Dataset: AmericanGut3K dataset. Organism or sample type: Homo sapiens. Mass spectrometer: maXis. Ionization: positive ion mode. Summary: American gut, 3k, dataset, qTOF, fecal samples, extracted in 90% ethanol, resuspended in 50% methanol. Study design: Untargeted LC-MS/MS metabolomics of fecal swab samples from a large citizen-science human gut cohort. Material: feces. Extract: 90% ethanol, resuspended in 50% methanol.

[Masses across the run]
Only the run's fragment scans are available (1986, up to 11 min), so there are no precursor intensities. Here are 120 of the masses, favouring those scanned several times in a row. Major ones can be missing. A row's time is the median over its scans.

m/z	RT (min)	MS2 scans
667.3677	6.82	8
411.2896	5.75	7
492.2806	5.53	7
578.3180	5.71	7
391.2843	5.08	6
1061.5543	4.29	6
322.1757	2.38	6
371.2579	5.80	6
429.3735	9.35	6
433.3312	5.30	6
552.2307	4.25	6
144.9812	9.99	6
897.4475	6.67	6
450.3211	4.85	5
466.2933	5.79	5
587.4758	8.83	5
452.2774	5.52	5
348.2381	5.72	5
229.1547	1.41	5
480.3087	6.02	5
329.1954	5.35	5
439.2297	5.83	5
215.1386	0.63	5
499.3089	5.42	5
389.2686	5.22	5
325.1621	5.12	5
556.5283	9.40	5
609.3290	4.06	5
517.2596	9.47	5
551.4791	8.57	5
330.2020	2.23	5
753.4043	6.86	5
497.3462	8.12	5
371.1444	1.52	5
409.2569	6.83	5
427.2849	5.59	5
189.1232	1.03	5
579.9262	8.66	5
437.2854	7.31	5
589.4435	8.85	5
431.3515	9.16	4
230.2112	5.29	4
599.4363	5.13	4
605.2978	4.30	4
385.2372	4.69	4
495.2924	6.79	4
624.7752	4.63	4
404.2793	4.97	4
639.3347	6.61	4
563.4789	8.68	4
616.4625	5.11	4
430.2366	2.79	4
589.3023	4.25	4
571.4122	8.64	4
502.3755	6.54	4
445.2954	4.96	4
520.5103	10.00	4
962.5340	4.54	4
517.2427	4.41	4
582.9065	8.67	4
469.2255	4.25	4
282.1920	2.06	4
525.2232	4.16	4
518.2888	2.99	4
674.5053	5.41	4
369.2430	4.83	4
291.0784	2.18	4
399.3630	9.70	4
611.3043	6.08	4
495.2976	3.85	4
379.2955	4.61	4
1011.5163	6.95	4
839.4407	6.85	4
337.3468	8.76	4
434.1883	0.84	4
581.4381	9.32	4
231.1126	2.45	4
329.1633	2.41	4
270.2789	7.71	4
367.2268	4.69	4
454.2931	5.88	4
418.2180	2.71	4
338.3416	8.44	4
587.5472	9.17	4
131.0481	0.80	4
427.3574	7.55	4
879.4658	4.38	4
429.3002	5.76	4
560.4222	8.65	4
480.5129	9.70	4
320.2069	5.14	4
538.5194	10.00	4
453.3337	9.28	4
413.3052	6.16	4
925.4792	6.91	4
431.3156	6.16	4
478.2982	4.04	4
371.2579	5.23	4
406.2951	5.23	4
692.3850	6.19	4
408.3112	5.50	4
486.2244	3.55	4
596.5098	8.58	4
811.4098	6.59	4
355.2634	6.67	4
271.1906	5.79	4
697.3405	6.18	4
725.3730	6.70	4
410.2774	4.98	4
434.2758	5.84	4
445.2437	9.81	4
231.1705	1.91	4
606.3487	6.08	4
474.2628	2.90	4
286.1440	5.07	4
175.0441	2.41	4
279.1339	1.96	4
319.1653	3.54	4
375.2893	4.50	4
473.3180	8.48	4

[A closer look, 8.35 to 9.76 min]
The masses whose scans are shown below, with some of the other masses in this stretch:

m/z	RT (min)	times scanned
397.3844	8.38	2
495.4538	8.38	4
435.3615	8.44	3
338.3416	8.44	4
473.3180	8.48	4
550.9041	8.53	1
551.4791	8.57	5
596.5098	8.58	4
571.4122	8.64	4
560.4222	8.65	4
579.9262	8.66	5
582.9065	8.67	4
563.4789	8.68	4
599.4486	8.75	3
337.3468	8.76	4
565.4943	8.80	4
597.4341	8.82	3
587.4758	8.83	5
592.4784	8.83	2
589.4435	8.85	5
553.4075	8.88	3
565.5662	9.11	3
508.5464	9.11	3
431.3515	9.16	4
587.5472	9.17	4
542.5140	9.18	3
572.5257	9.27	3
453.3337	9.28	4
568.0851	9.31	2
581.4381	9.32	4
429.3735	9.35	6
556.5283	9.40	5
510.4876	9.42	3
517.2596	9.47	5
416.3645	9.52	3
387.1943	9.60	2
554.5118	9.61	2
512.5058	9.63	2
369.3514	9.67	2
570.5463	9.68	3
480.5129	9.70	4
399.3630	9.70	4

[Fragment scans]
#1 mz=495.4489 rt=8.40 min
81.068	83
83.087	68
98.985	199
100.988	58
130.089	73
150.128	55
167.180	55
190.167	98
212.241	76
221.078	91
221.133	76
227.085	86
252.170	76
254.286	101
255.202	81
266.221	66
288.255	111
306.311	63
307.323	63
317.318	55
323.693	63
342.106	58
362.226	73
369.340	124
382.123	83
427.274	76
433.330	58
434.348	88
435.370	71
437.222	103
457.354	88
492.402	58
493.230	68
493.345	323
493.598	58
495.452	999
By mass alone: 167.180 C12H23+, 150.128 C10H16N+.

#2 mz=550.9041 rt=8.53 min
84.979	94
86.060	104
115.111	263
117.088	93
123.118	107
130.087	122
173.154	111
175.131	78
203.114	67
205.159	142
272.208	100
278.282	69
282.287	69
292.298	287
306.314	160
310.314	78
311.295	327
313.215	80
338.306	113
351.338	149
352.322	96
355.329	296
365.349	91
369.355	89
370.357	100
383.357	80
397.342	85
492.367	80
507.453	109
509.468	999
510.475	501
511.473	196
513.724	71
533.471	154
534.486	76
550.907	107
By mass alone: 173.154 C10H21O2+, 130.087 C6H12NO2+, 86.060 C4H8NO+.

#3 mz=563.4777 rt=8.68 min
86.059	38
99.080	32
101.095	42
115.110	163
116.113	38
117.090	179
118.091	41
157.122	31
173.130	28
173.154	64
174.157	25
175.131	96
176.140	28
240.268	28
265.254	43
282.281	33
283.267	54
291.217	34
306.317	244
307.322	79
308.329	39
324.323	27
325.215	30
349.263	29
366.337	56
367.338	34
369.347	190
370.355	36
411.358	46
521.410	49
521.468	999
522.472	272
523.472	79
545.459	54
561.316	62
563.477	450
Ranked ion formulas (unconfirmed): C34H63N2O4+ 0.70. Assuming C34H63N2O4+: peaks explained: 521.468 C32H61N2O3+, 411.358 C24H47N2O3+, 369.347 C22H45N2O2+, 366.337 C23H44NO2+, 306.317 C21H40N+, 173.154 C10H21O2+, 101.095 C6H13O+. Losses from the precursor: C2H2O to 521.468.

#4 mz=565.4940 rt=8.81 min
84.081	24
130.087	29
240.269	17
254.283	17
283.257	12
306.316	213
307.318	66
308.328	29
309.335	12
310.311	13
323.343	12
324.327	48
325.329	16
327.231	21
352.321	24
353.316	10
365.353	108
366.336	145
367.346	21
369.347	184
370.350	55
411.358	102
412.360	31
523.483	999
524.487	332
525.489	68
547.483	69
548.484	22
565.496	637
Ion formula probably C34H65N2O4+. Another ion of the same compound would help confirm this. Estimated probability 0.54.
Peak formulas, by exact mass:
306.316 C21H40N+
324.327 C21H42NO+
365.353 C23H45N2O+
366.336 C23H44NO2+ (C11H21NO2 lost)
369.347 C22H45N2O2+ (C12H20O2 lost)
411.358 C24H47N2O3+ (C10H18O lost)
523.483 C32H63N2O3+ (C2H2O lost)
547.483 C34H63N2O3+ (H2O lost)
565.496 C34H65N2O4+ (precursor)

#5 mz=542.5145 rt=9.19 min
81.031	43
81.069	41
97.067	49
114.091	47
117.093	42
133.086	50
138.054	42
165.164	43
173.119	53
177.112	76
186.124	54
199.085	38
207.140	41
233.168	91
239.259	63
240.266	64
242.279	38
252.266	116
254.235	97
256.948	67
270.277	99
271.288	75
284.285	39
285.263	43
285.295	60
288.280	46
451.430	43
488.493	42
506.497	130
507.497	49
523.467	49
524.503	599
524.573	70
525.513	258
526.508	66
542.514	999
Ion formula C33H68NO4+; adduct and structure open. Estimated probability 0.94.
Peak formulas, by exact mass:
81.069 C6H9+
114.091 C6H12NO+
165.164 C12H21+
270.277 C17H36NO+
524.503 C33H66NO3+ (H2O lost)
542.514 C33H68NO4+ (precursor)

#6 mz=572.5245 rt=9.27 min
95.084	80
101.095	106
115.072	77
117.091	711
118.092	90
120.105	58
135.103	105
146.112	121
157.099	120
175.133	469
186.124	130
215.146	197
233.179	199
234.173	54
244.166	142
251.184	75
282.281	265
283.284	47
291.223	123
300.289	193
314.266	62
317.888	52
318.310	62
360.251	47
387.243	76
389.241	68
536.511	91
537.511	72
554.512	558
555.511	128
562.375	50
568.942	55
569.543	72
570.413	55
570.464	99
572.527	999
Ion formula C34H70NO5+; adduct and structure open. Estimated probability 0.92.
Peak formulas, by exact mass:
101.095 C6H13O+
117.091 C6H13O2+
135.103 C9H13N+•
175.133 C9H19O3+
251.184 C12H27O5+
300.289 C18H38NO2+
554.512 C34H68NO4+ (H2O lost)
572.527 C34H70NO5+ (precursor)

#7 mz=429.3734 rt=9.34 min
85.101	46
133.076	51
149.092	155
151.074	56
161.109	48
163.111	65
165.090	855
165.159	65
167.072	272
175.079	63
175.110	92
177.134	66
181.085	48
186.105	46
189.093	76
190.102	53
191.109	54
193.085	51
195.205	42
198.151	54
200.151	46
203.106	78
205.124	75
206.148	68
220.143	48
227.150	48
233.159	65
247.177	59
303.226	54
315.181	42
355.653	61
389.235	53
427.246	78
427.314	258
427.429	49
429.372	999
Ion formula C29H49O2+; adduct and structure open. Estimated probability 0.98.
Peak formulas, by exact mass:
85.101 C6H13+
151.074 C9H11O2+
163.111 C11H15O+
165.090 C10H13O2+
175.110 C12H15O+
203.106 C13H15O2+
429.372 C29H49O2+ (precursor)

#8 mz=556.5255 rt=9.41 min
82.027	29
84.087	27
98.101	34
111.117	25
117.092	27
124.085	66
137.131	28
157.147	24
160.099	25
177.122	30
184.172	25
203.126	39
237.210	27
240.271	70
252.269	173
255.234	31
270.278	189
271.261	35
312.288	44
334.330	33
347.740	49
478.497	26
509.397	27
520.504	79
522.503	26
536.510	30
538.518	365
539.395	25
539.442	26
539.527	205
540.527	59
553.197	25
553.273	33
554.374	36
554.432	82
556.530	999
Losses from the precursor: 2 H2O to 520.504. By mass alone: 117.092 C6H13O2+, 111.117 C8H15+.

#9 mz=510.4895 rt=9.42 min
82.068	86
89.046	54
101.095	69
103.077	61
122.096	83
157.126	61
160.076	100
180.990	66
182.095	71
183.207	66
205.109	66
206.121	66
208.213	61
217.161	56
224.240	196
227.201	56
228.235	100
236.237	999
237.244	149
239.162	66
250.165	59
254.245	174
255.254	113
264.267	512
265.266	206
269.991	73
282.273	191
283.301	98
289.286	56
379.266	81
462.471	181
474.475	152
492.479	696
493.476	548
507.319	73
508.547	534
Tentatively the lipid Cer 32:1;O2 (C32H63NO3, [M+H]+). This scan alone may not settle the call. Estimated probability 0.60.
Peak formulas, by exact mass:
122.096 C8H12N+
227.201 C14H27O2+
236.237 C16H30N+
264.267 C18H34N+
283.301 C19H39O+
492.479 C32H62NO2+ (H2O lost)

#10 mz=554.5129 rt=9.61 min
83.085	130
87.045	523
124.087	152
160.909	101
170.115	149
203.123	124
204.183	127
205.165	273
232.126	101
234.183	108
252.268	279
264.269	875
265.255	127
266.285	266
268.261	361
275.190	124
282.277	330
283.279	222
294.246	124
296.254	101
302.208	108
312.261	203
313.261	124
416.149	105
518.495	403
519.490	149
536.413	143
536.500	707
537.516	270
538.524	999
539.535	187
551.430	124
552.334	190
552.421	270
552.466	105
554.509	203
Ion formula C34H68NO4+; adduct and structure open.

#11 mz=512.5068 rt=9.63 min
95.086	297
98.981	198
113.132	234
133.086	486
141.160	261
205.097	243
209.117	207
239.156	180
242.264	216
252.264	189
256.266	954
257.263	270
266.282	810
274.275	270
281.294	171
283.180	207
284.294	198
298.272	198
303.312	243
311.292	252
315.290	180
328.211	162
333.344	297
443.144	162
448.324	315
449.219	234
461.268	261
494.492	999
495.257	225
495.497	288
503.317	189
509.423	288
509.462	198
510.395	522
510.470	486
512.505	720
Ion formula probably C32H66NO3+. This scan alone may not settle the call.

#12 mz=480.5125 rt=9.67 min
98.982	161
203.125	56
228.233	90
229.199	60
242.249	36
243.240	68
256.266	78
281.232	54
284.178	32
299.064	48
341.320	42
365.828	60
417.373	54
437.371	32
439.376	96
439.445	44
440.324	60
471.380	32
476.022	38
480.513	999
Ion formula probably C32H66NO+. This scan alone may not settle the call.

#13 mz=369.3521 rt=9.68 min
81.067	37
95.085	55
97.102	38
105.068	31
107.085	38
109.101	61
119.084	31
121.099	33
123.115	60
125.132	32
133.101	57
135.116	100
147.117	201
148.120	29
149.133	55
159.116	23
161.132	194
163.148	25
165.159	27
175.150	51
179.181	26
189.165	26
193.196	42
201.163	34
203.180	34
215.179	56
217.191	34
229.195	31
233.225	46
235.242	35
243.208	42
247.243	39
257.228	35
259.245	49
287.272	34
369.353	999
Ion formula C27H45+; adduct and structure open. Estimated probability 1.00.
Peak formulas, by exact mass:
95.085 C7H11+
97.102 C7H13+
107.085 C8H11+
109.101 C8H13+
125.132 C9H17+
133.101 C10H13+
135.116 C10H15+
147.117 C11H15+
149.133 C11H17+
159.116 C12H15+
161.132 C12H17+
163.148 C12H19+
193.196 C14H25+ (C13H20 lost)
201.163 C15H21+ (C12H24 lost)
203.180 C15H23+ (C12H22 lost)
215.179 C16H23+ (C11H22 lost)
229.195 C17H25+ (C10H20 lost)
233.225 C17H29+ (C10H16 lost)
235.242 C17H31+ (C10H14 lost)
287.272 C21H35+ (C6H10 lost)
369.353 C27H45+ (precursor)

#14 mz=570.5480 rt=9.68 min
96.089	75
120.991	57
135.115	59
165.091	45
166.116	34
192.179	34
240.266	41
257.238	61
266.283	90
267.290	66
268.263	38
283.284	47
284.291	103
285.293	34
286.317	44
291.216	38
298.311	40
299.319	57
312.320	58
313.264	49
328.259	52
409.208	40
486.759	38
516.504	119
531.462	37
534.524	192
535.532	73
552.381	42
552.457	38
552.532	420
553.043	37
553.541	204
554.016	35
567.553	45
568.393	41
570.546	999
C35H72NO4+; most likely C35H71NO4 as [M+H]+. No structure assigned. This scan alone may not settle the call. Estimated probability 0.82.
Peak formulas, by exact mass:
165.091 C10H13O2+
266.283 C18H36N+
268.263 C17H34NO+
298.311 C19H40NO+
534.524 C35H68NO2+ (2 H2O lost)
552.532 C35H70NO3+ (H2O lost)
570.546 C35H72NO4+ (precursor)

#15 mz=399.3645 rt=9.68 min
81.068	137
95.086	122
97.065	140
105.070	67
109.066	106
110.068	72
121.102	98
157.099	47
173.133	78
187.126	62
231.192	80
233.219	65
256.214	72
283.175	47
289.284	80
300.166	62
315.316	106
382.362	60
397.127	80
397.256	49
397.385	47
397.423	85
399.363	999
Ion formula probably C28H47O+. This scan alone may not settle the call.

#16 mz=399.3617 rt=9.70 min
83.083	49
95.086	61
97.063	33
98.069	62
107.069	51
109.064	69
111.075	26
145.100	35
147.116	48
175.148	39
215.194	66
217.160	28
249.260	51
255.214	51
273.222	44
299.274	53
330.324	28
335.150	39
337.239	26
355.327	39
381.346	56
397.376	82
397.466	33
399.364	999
C28H47O+; most likely C28H46O as [M+H]+. No structure assigned.

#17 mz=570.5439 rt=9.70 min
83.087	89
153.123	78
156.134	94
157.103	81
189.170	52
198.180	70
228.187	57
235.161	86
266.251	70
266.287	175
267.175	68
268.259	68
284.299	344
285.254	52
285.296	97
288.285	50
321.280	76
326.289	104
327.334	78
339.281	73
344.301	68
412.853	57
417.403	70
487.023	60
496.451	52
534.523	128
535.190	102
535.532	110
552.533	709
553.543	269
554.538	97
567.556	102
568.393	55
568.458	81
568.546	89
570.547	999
C35H72NO4+; most likely C35H71NO4 as [M+H]+. No structure assigned.

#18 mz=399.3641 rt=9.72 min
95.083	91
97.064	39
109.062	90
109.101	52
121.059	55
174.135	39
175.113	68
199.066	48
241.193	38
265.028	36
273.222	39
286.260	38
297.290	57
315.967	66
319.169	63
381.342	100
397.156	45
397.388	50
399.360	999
Ion formula C28H47O+; adduct and structure open. This scan alone may not settle the call.

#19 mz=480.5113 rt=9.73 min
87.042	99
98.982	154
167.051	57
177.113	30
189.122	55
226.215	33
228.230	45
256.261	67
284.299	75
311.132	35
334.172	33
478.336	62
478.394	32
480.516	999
Ion formula probably C32H66NO+. This scan alone may not settle the call.

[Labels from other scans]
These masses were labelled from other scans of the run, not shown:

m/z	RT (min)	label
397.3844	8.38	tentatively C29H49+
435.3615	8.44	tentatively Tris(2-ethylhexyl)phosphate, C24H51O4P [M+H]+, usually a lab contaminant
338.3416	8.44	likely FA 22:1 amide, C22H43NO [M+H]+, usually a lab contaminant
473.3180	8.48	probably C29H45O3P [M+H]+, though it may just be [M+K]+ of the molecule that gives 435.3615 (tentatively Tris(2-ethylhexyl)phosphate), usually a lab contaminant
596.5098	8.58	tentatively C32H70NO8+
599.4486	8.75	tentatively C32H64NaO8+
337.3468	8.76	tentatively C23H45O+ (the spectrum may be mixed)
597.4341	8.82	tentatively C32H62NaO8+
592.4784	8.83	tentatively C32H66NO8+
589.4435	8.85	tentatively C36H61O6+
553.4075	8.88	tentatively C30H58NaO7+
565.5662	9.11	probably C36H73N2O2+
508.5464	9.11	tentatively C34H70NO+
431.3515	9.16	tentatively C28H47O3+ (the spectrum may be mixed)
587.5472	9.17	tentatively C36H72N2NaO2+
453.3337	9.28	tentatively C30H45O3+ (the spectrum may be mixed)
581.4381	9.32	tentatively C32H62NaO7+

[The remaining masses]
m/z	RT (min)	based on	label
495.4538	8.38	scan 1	not assigned
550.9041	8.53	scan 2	not assigned
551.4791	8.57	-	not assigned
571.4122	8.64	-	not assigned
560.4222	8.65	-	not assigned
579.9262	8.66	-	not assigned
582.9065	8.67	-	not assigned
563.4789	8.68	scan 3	not assigned
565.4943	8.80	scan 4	tentatively C34H65N2O4+
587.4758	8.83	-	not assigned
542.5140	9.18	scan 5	C33H68NO4+
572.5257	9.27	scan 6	C34H70NO5+
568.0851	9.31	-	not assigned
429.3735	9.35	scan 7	C29H49O2+
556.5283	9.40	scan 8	not assigned
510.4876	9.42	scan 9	tentatively Cer 32:1;O2, C32H63NO3 [M+H]+
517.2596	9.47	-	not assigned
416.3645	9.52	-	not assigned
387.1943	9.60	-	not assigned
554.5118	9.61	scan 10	probably C34H68NO4+
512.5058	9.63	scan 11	tentatively C32H66NO3+
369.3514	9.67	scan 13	C27H45+
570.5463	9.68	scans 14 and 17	probably C35H71NO4 [M+H]+
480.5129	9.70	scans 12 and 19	tentatively C32H66NO+
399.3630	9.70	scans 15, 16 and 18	probably C28H46O [M+H]+